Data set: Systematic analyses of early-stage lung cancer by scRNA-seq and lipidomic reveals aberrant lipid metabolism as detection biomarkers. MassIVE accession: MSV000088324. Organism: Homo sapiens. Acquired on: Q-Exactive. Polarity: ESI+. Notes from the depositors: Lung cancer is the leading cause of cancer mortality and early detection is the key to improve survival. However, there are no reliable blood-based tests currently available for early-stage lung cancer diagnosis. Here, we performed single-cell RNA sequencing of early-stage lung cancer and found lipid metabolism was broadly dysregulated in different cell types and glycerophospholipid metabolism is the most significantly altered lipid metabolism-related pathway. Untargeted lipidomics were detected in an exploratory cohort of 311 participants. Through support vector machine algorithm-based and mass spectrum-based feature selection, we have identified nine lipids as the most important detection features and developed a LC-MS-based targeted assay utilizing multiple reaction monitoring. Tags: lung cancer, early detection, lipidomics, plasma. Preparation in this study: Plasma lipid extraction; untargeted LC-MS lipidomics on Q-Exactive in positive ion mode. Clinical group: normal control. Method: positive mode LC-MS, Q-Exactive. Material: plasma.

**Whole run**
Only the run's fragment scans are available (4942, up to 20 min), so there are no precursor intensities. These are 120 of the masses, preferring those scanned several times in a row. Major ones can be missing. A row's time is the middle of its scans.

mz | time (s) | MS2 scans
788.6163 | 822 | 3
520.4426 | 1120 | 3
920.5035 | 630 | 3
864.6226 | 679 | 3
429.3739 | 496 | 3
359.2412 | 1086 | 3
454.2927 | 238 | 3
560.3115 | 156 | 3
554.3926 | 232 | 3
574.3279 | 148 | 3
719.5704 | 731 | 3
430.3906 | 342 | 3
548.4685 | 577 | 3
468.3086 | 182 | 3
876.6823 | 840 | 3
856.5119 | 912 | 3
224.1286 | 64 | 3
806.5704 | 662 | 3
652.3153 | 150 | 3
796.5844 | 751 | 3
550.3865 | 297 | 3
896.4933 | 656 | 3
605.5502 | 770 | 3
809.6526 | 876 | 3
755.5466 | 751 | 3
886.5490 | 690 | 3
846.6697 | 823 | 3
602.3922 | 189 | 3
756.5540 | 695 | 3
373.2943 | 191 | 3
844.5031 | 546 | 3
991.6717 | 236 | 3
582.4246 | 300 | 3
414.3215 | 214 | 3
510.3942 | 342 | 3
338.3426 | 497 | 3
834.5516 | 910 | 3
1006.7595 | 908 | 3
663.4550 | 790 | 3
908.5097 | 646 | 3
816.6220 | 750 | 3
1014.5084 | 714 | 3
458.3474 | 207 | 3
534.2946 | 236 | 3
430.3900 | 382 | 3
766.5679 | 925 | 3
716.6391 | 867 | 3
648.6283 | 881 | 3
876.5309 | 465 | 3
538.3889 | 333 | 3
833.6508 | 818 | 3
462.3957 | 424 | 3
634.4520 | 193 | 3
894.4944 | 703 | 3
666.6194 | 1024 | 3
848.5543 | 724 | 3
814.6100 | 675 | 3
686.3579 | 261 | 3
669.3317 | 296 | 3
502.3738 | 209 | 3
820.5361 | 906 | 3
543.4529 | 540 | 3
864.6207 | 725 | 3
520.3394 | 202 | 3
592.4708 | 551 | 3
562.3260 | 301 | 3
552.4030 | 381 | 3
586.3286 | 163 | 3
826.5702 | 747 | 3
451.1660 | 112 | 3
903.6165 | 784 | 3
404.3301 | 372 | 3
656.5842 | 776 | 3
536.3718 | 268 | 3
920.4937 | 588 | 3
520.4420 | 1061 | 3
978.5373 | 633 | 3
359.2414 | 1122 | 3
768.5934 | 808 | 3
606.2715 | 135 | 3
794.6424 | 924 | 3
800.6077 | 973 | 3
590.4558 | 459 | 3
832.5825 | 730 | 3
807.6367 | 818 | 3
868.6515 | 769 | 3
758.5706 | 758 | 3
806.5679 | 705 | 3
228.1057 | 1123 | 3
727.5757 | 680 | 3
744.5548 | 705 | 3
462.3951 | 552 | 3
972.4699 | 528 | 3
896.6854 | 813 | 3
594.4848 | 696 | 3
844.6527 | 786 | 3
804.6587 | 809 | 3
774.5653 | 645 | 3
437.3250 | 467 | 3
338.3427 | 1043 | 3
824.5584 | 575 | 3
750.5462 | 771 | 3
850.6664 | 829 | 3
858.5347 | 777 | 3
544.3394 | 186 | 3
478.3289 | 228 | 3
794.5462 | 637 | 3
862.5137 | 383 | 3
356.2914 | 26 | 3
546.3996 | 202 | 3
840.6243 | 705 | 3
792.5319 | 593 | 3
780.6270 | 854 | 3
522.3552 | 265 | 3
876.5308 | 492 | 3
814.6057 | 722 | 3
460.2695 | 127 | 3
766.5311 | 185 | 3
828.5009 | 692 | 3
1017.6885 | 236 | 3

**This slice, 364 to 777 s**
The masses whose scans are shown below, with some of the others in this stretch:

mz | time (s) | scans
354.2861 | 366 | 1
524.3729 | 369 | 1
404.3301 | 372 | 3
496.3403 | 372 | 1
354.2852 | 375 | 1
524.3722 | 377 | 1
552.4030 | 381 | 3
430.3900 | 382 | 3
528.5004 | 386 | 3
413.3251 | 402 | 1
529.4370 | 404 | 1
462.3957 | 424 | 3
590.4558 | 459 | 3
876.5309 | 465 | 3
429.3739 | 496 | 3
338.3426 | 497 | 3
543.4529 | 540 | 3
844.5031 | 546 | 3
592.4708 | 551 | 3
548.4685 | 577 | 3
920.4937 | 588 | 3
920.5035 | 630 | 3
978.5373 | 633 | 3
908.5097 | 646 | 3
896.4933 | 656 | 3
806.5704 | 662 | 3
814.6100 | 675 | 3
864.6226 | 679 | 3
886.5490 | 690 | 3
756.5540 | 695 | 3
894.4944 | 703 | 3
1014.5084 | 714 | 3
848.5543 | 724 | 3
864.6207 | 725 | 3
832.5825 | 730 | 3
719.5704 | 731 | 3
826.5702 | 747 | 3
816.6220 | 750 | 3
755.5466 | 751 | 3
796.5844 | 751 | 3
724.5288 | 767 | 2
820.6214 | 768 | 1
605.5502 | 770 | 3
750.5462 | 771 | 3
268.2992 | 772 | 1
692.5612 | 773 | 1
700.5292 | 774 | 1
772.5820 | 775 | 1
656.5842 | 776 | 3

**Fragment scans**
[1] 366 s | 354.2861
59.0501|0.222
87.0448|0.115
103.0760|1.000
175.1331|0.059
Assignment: C17H40NO6+; most likely C17H36O6 as [M+NH4]+. No structure assigned. Estimated probability 0.95. Class: Organooxygen compounds.
Candidates for C17H36O6 [M+NH4]+, with the chance of each:
  CCCCOCCOCCOCOCCOCCOCCCC 42%
  something else 58%
Peak assignments:
  175.1331 = C9H19O3+
  103.0760 = C5H11O2+
  87.0448 = C4H7O2+
  59.0501 = C3H7O+

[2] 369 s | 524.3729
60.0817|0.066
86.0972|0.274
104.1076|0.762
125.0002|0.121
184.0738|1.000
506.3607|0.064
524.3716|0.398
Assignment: Level 3: LPC 18:0 | C26H54NO7P | [M+H]+. Branching and the place of the chain on the backbone are not determined.
Peak assignments:
  524.3716 = precursor
  506.3607 = C26H53NO6P+ (loss of H2O)
  125.0002 = C2H6O4P+
  104.1076 = C5H14NO+
  86.0972 = C5H12N+
  60.0817 = C3H10N+

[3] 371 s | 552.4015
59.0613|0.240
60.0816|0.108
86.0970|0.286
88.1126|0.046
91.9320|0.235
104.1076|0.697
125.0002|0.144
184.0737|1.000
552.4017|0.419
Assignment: Lipid: LPC 20:0 (C28H58NO7P, [M+H]+).
Peak assignments:
  552.4017 = precursor
  125.0002 = C2H6O4P+
  104.1076 = C5H14NO+
  88.1126 = C5H14N+
  86.0970 = C5H12N+
  60.0816 = C3H10N+

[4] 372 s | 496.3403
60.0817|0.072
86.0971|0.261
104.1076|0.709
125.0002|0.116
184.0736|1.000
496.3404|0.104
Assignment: [M+H]+ of LPC 16:0, C24H50NO7P (rule-based lipid annotation). Branching and the place of the chain on the backbone are not determined.
Peak assignments:
  496.3404 = precursor
  125.0002 = C2H6O4P+
  104.1076 = C5H14NO+
  86.0971 = C5H12N+
  60.0817 = C3H10N+

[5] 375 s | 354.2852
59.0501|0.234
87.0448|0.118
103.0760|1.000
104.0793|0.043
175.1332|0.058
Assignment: C17H40NO6+; most likely C17H36O6 as [M+NH4]+. No structure assigned. Estimated probability 0.95.
Candidates for C17H36O6 [M+NH4]+, with the chance of each:
  CCCCOCCOCCOCOCCOCCOCCCC 42%
  something else 58%
Peak assignments:
  175.1332 = C9H19O3+
  103.0760 = C5H11O2+
  87.0448 = C4H7O2+
  59.0501 = C3H7O+

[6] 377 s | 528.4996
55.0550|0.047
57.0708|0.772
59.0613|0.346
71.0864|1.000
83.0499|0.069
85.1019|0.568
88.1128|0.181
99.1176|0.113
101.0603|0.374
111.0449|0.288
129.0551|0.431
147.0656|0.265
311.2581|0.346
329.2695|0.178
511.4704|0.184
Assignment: C32H66NO4+; most likely C32H62O4 as [M+NH4]+. No structure assigned. Estimated probability 0.99. Class: Fatty Acyls.
Candidates for C32H62O4 [M+NH4]+, with the chance of each:
  bis(11-methyldodecyl) hexanedioate, CC(C)CCCCCCCCCCOC(=O)CCCCC(=O)OCCCCCCCCCCC(C)C 23%
  ditridecyl hexanedioate, CCCCCCCCCCCCCOC(=O)CCCCC(=O)OCCCCCCCCCCCCC 6%
  bis(3-butylnonyl) hexanedioate, CCCCCCC(CCCC)CCOC(=O)CCCCC(=O)OCCC(CCCC)CCCCCC 5%
  something else 66%
Peak assignments:
  329.2695 = C19H37O4+ (loss of C13H29N)
  147.0656 = C6H11O4+
  129.0551 = C6H9O3+
  111.0449 = C6H7O2+
  101.0603 = C5H9O2+
  99.1176 = C7H15+
  85.1019 = C6H13+
  83.0499 = C5H7O+
  71.0864 = C5H11+
  57.0708 = C4H9+
  55.0550 = C4H7+

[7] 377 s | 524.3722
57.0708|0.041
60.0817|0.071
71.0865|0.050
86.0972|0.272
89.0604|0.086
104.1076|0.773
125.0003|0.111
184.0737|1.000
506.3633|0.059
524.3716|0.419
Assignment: lysophosphatidylcholine; LPC 18:0; C26H54NO7P; [M+H]+.
Peak assignments:
  524.3716 = precursor
  506.3633 = C26H53NO6P+ (loss of H2O)
  125.0003 = C2H6O4P+
  104.1076 = C5H14NO+
  86.0972 = C5H12N+
  71.0865 = C5H11+
  60.0817 = C3H10N+
  57.0708 = C4H9+

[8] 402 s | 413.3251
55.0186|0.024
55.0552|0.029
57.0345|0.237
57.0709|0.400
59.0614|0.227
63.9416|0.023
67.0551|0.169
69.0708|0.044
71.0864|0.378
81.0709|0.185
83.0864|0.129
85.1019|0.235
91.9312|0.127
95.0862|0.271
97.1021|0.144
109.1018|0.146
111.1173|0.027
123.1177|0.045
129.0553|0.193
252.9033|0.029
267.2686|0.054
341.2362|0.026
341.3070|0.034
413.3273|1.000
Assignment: The ion is C24H45O5+. Estimated probability 0.97.
Peak assignments:
  413.3273 = precursor
  341.3070 = C21H41O3+ (loss of C3H4O2)
  341.2362 = C19H33O5+ (loss of C5H12)
  267.2686 = C18H35O+ (loss of C6H10O4)
  129.0553 = C6H9O3+
  123.1177 = C9H15+
  111.1173 = C8H15+
  109.1018 = C8H13+
  97.1021 = C7H13+
  95.0862 = C7H11+
  85.1019 = C6H13+
  83.0864 = C6H11+
  81.0709 = C6H9+
  71.0864 = C5H11+
  69.0708 = C5H9+
  67.0551 = C5H7+
  57.0709 = C4H9+
  57.0345 = C3H5O+
  55.0552 = C4H7+
  55.0186 = C3H3O+

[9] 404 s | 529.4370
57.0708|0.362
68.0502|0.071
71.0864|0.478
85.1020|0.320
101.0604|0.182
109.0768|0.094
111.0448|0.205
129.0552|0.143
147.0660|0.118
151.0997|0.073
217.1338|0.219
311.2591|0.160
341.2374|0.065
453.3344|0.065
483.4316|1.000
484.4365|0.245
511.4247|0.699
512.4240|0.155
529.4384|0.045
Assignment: Tentative composition C33H57N2O3+. Another ion of the same compound would help confirm this. Estimated probability 0.51.
Peak assignments:
  529.4384 = precursor
  511.4247 = C33H55N2O2+ (loss of H2O)
  483.4316 = C32H55N2O+ (loss of CH2O2)
  311.2591 = C19H35O3+
  217.1338 = C13H17N2O+
  129.0552 = C6H9O3+
  111.0448 = C6H7O2+
  109.0768 = C6H9N2+
  101.0604 = C5H9O2+
  85.1020 = C6H13+
  71.0864 = C5H11+
  68.0502 = C4H6N+
  57.0708 = C4H9+

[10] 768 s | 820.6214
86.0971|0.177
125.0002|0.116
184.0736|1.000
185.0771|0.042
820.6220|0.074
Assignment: Level 3: PC O-40:6 | C48H86NO7P | [M+H]+.
Peak assignments:
  820.6220 = precursor
  125.0002 = C2H6O4P+
  86.0971 = C5H12N+

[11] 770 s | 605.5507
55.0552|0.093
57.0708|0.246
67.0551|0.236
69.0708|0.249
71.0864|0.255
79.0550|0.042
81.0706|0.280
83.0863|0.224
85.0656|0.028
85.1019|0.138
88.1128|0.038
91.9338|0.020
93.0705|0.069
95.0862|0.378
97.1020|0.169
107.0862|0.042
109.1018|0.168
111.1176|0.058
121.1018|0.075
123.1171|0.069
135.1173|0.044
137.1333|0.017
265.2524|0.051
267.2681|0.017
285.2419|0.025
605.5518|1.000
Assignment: C39H73O4+; most likely C39H74O5 as [M+H-H2O]+. No structure assigned. Estimated probability 0.95. Class: Glycerolipids.
Peak assignments:
  605.5518 = precursor
  285.2419 = C17H33O3+
  267.2681 = C18H35O+
  265.2524 = C18H33O+
  137.1333 = C10H17+
  135.1173 = C10H15+
  123.1171 = C9H15+
  121.1018 = C9H13+
  111.1176 = C8H15+
  109.1018 = C8H13+
  107.0862 = C8H11+
  97.1020 = C7H13+
  95.0862 = C7H11+
  93.0705 = C7H9+
  85.1019 = C6H13+
  85.0656 = C5H9O+
  83.0863 = C6H11+
  81.0706 = C6H9+
  79.0550 = C6H7+
  71.0864 = C5H11+
  69.0708 = C5H9+
  67.0551 = C5H7+
  57.0708 = C4H9+
  55.0552 = C4H7+

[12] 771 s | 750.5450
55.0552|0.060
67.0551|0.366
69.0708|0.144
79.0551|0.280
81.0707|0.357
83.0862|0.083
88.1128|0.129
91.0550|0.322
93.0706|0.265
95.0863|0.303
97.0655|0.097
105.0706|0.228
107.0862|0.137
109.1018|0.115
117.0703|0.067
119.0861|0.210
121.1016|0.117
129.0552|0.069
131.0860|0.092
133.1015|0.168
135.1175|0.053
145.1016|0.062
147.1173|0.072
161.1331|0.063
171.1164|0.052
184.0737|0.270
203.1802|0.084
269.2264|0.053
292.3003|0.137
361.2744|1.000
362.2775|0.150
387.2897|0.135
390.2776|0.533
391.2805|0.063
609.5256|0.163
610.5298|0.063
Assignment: The ion is C43H77NO7P+. Estimated probability 0.96.
Peak assignments:
  390.2776 = C20H41NO4P+
  387.2897 = C25H39O3+
  361.2744 = C23H37O3+
  292.3003 = C20H38N+
  269.2264 = C20H29+
  203.1802 = C15H23+
  171.1164 = C13H15+
  161.1331 = C12H17+
  147.1173 = C11H15+
  145.1016 = C11H13+
  135.1175 = C10H15+
  133.1015 = C10H13+
  131.0860 = C10H11+
  129.0552 = C6H9O3+
  121.1016 = C9H13+
  119.0861 = C9H11+
  117.0703 = C9H9+
  109.1018 = C8H13+
  107.0862 = C8H11+
  105.0706 = C8H9+
  97.0655 = C6H9O+
  95.0863 = C7H11+
  93.0706 = C7H9+
  91.0550 = C7H7+
  88.1128 = C5H14N+
  83.0862 = C6H11+
  81.0707 = C6H9+
  79.0551 = C6H7+
  69.0708 = C5H9+
  67.0551 = C5H7+
  55.0552 = C4H7+

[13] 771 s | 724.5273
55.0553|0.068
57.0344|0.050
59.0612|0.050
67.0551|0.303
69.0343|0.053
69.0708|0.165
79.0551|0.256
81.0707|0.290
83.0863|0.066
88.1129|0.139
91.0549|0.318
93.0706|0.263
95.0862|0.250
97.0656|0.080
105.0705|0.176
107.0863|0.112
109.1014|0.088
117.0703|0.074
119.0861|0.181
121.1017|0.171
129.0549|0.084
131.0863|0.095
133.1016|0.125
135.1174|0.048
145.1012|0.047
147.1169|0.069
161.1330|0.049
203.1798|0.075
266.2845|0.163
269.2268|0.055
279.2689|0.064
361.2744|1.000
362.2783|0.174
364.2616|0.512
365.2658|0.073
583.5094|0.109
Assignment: [M+H]+ of PE O-36:5, C41H74NO7P. Estimated probability 0.98.
Peak assignments:
  583.5094 = C39H67O3+ (loss of C2H8NO4P)
  364.2616 = C18H39NO4P+
  361.2744 = C23H37O3+
  279.2689 = C19H35O+
  269.2268 = C20H29+
  266.2845 = C18H36N+
  203.1798 = C15H23+
  161.1330 = C12H17+
  147.1169 = C11H15+
  145.1012 = C11H13+
  135.1174 = C10H15+
  133.1016 = C10H13+
  131.0863 = C10H11+
  129.0549 = C6H9O3+
  121.1017 = C9H13+
  119.0861 = C9H11+
  117.0703 = C9H9+
  109.1014 = C8H13+
  107.0863 = C8H11+
  105.0705 = C8H9+
  97.0656 = C6H9O+
  95.0862 = C7H11+
  93.0706 = C7H9+
  91.0549 = C7H7+
  88.1129 = C5H14N+
  83.0863 = C6H11+
  81.0707 = C6H9+
  79.0551 = C6H7+
  69.0708 = C5H9+
  69.0343 = C4H5O+
  67.0551 = C5H7+
  57.0344 = C3H5O+
  55.0553 = C4H7+

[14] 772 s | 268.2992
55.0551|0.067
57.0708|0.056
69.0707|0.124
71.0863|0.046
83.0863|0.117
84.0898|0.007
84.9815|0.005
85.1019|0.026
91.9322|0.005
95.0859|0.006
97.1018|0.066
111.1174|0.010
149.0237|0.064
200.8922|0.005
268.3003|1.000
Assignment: The ion is C18H38N+. Estimated probability 1.00.
Peak assignments:
  268.3003 = precursor
  111.1174 = C8H15+ (loss of C10H23N)
  97.1018 = C7H13+ (loss of C11H25N)
  95.0859 = C7H11+
  85.1019 = C6H13+ (loss of C12H25N)
  83.0863 = C6H11+ (loss of C12H27N)
  71.0863 = C5H11+ (loss of C13H27N)
  69.0707 = C5H9+ (loss of C13H29N)
  57.0708 = C4H9+
  55.0551 = C4H7+

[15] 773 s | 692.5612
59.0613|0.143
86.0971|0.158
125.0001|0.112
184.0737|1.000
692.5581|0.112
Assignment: [M+H]+ of PC O-30:0, C38H78NO7P (rule-based lipid annotation). Only the total of carbons and double bonds is known.
Peak assignments:
  692.5581 = precursor
  125.0001 = C2H6O4P+
  86.0971 = C5H12N+

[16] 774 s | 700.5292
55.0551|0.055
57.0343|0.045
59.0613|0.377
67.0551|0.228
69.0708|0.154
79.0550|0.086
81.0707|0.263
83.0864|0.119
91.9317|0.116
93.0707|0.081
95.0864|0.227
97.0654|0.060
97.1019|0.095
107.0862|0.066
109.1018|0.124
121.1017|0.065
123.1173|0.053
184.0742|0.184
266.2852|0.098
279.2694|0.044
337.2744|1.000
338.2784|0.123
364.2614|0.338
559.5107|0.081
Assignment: The ion is C39H75NO7P+. Estimated probability 0.99. Class: Glycerophospholipids.
Peak assignments:
  559.5107 = C37H67O3+ (loss of C2H8NO4P)
  364.2614 = C18H39NO4P+
  337.2744 = C21H37O3+
  279.2694 = C19H35O+
  266.2852 = C18H36N+
  123.1173 = C9H15+
  121.1017 = C9H13+
  109.1018 = C8H13+
  107.0862 = C8H11+
  97.1019 = C7H13+
  97.0654 = C6H9O+
  95.0864 = C7H11+
  93.0707 = C7H9+
  83.0864 = C6H11+
  81.0707 = C6H9+
  79.0550 = C6H7+
  69.0708 = C5H9+
  67.0551 = C5H7+
  57.0343 = C3H5O+
  55.0551 = C4H7+

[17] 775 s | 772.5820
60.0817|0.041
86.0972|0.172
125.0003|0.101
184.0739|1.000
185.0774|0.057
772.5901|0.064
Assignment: The ion is C43H83NO8P+. Estimated probability 0.99.
Peak assignments:
  772.5901 = precursor
  125.0003 = C2H6O4P+
  86.0972 = C5H12N+
  60.0817 = C3H10N+

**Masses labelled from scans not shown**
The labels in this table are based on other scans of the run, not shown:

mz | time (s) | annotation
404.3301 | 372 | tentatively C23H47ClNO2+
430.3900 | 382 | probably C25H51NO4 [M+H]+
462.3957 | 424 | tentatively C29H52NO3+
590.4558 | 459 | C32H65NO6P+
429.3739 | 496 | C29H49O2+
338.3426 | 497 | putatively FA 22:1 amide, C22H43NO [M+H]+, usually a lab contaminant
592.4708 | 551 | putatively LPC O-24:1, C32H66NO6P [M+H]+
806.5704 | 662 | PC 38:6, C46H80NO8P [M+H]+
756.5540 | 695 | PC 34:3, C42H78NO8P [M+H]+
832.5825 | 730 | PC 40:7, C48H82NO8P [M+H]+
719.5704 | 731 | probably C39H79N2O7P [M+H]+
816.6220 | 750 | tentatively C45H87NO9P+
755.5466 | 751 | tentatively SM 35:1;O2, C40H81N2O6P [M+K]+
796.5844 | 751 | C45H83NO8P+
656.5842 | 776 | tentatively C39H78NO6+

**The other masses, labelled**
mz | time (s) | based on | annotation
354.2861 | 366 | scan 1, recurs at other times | probably C17H36O6 [M+NH4]+ (perhaps background, or a peak's tail)
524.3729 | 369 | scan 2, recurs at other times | LPC 18:0, C26H54NO7P [M+H]+ (perhaps background, or a peak's tail)
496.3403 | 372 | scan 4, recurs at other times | LPC 16:0, C24H50NO7P [M+H]+ (perhaps background, or a peak's tail)
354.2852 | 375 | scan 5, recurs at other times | probably C17H36O6 [M+NH4]+ (perhaps background, or a peak's tail)
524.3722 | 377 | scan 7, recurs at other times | LPC 18:0, C26H54NO7P [M+H]+ (perhaps background, or a peak's tail)
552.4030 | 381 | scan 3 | LPC 20:0, C28H58NO7P [M+H]+
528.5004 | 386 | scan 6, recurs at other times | probably C32H62O4 [M+NH4]+ (perhaps background, or a peak's tail)
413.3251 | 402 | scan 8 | C24H45O5+
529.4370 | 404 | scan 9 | tentatively C33H57N2O3+
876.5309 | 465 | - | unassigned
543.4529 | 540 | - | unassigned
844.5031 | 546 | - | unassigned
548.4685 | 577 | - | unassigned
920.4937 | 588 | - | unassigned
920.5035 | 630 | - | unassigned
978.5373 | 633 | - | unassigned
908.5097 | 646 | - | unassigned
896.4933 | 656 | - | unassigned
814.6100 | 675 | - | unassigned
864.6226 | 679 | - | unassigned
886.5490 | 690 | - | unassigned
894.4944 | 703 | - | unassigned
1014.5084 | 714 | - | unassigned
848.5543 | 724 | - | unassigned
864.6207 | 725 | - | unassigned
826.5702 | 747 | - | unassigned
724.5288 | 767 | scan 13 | PE O-36:5, C41H74NO7P [M+H]+
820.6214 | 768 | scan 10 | PC O-40:6, C48H86NO7P [M+H]+
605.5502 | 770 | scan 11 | probably C39H74O5 [M+H-H2O]+
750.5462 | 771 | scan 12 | C43H77NO7P+
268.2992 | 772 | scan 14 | C18H38N+
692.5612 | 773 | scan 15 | PC O-30:0, C38H78NO7P [M+H]+
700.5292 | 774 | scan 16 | C39H75NO7P+
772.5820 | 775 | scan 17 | C43H83NO8P+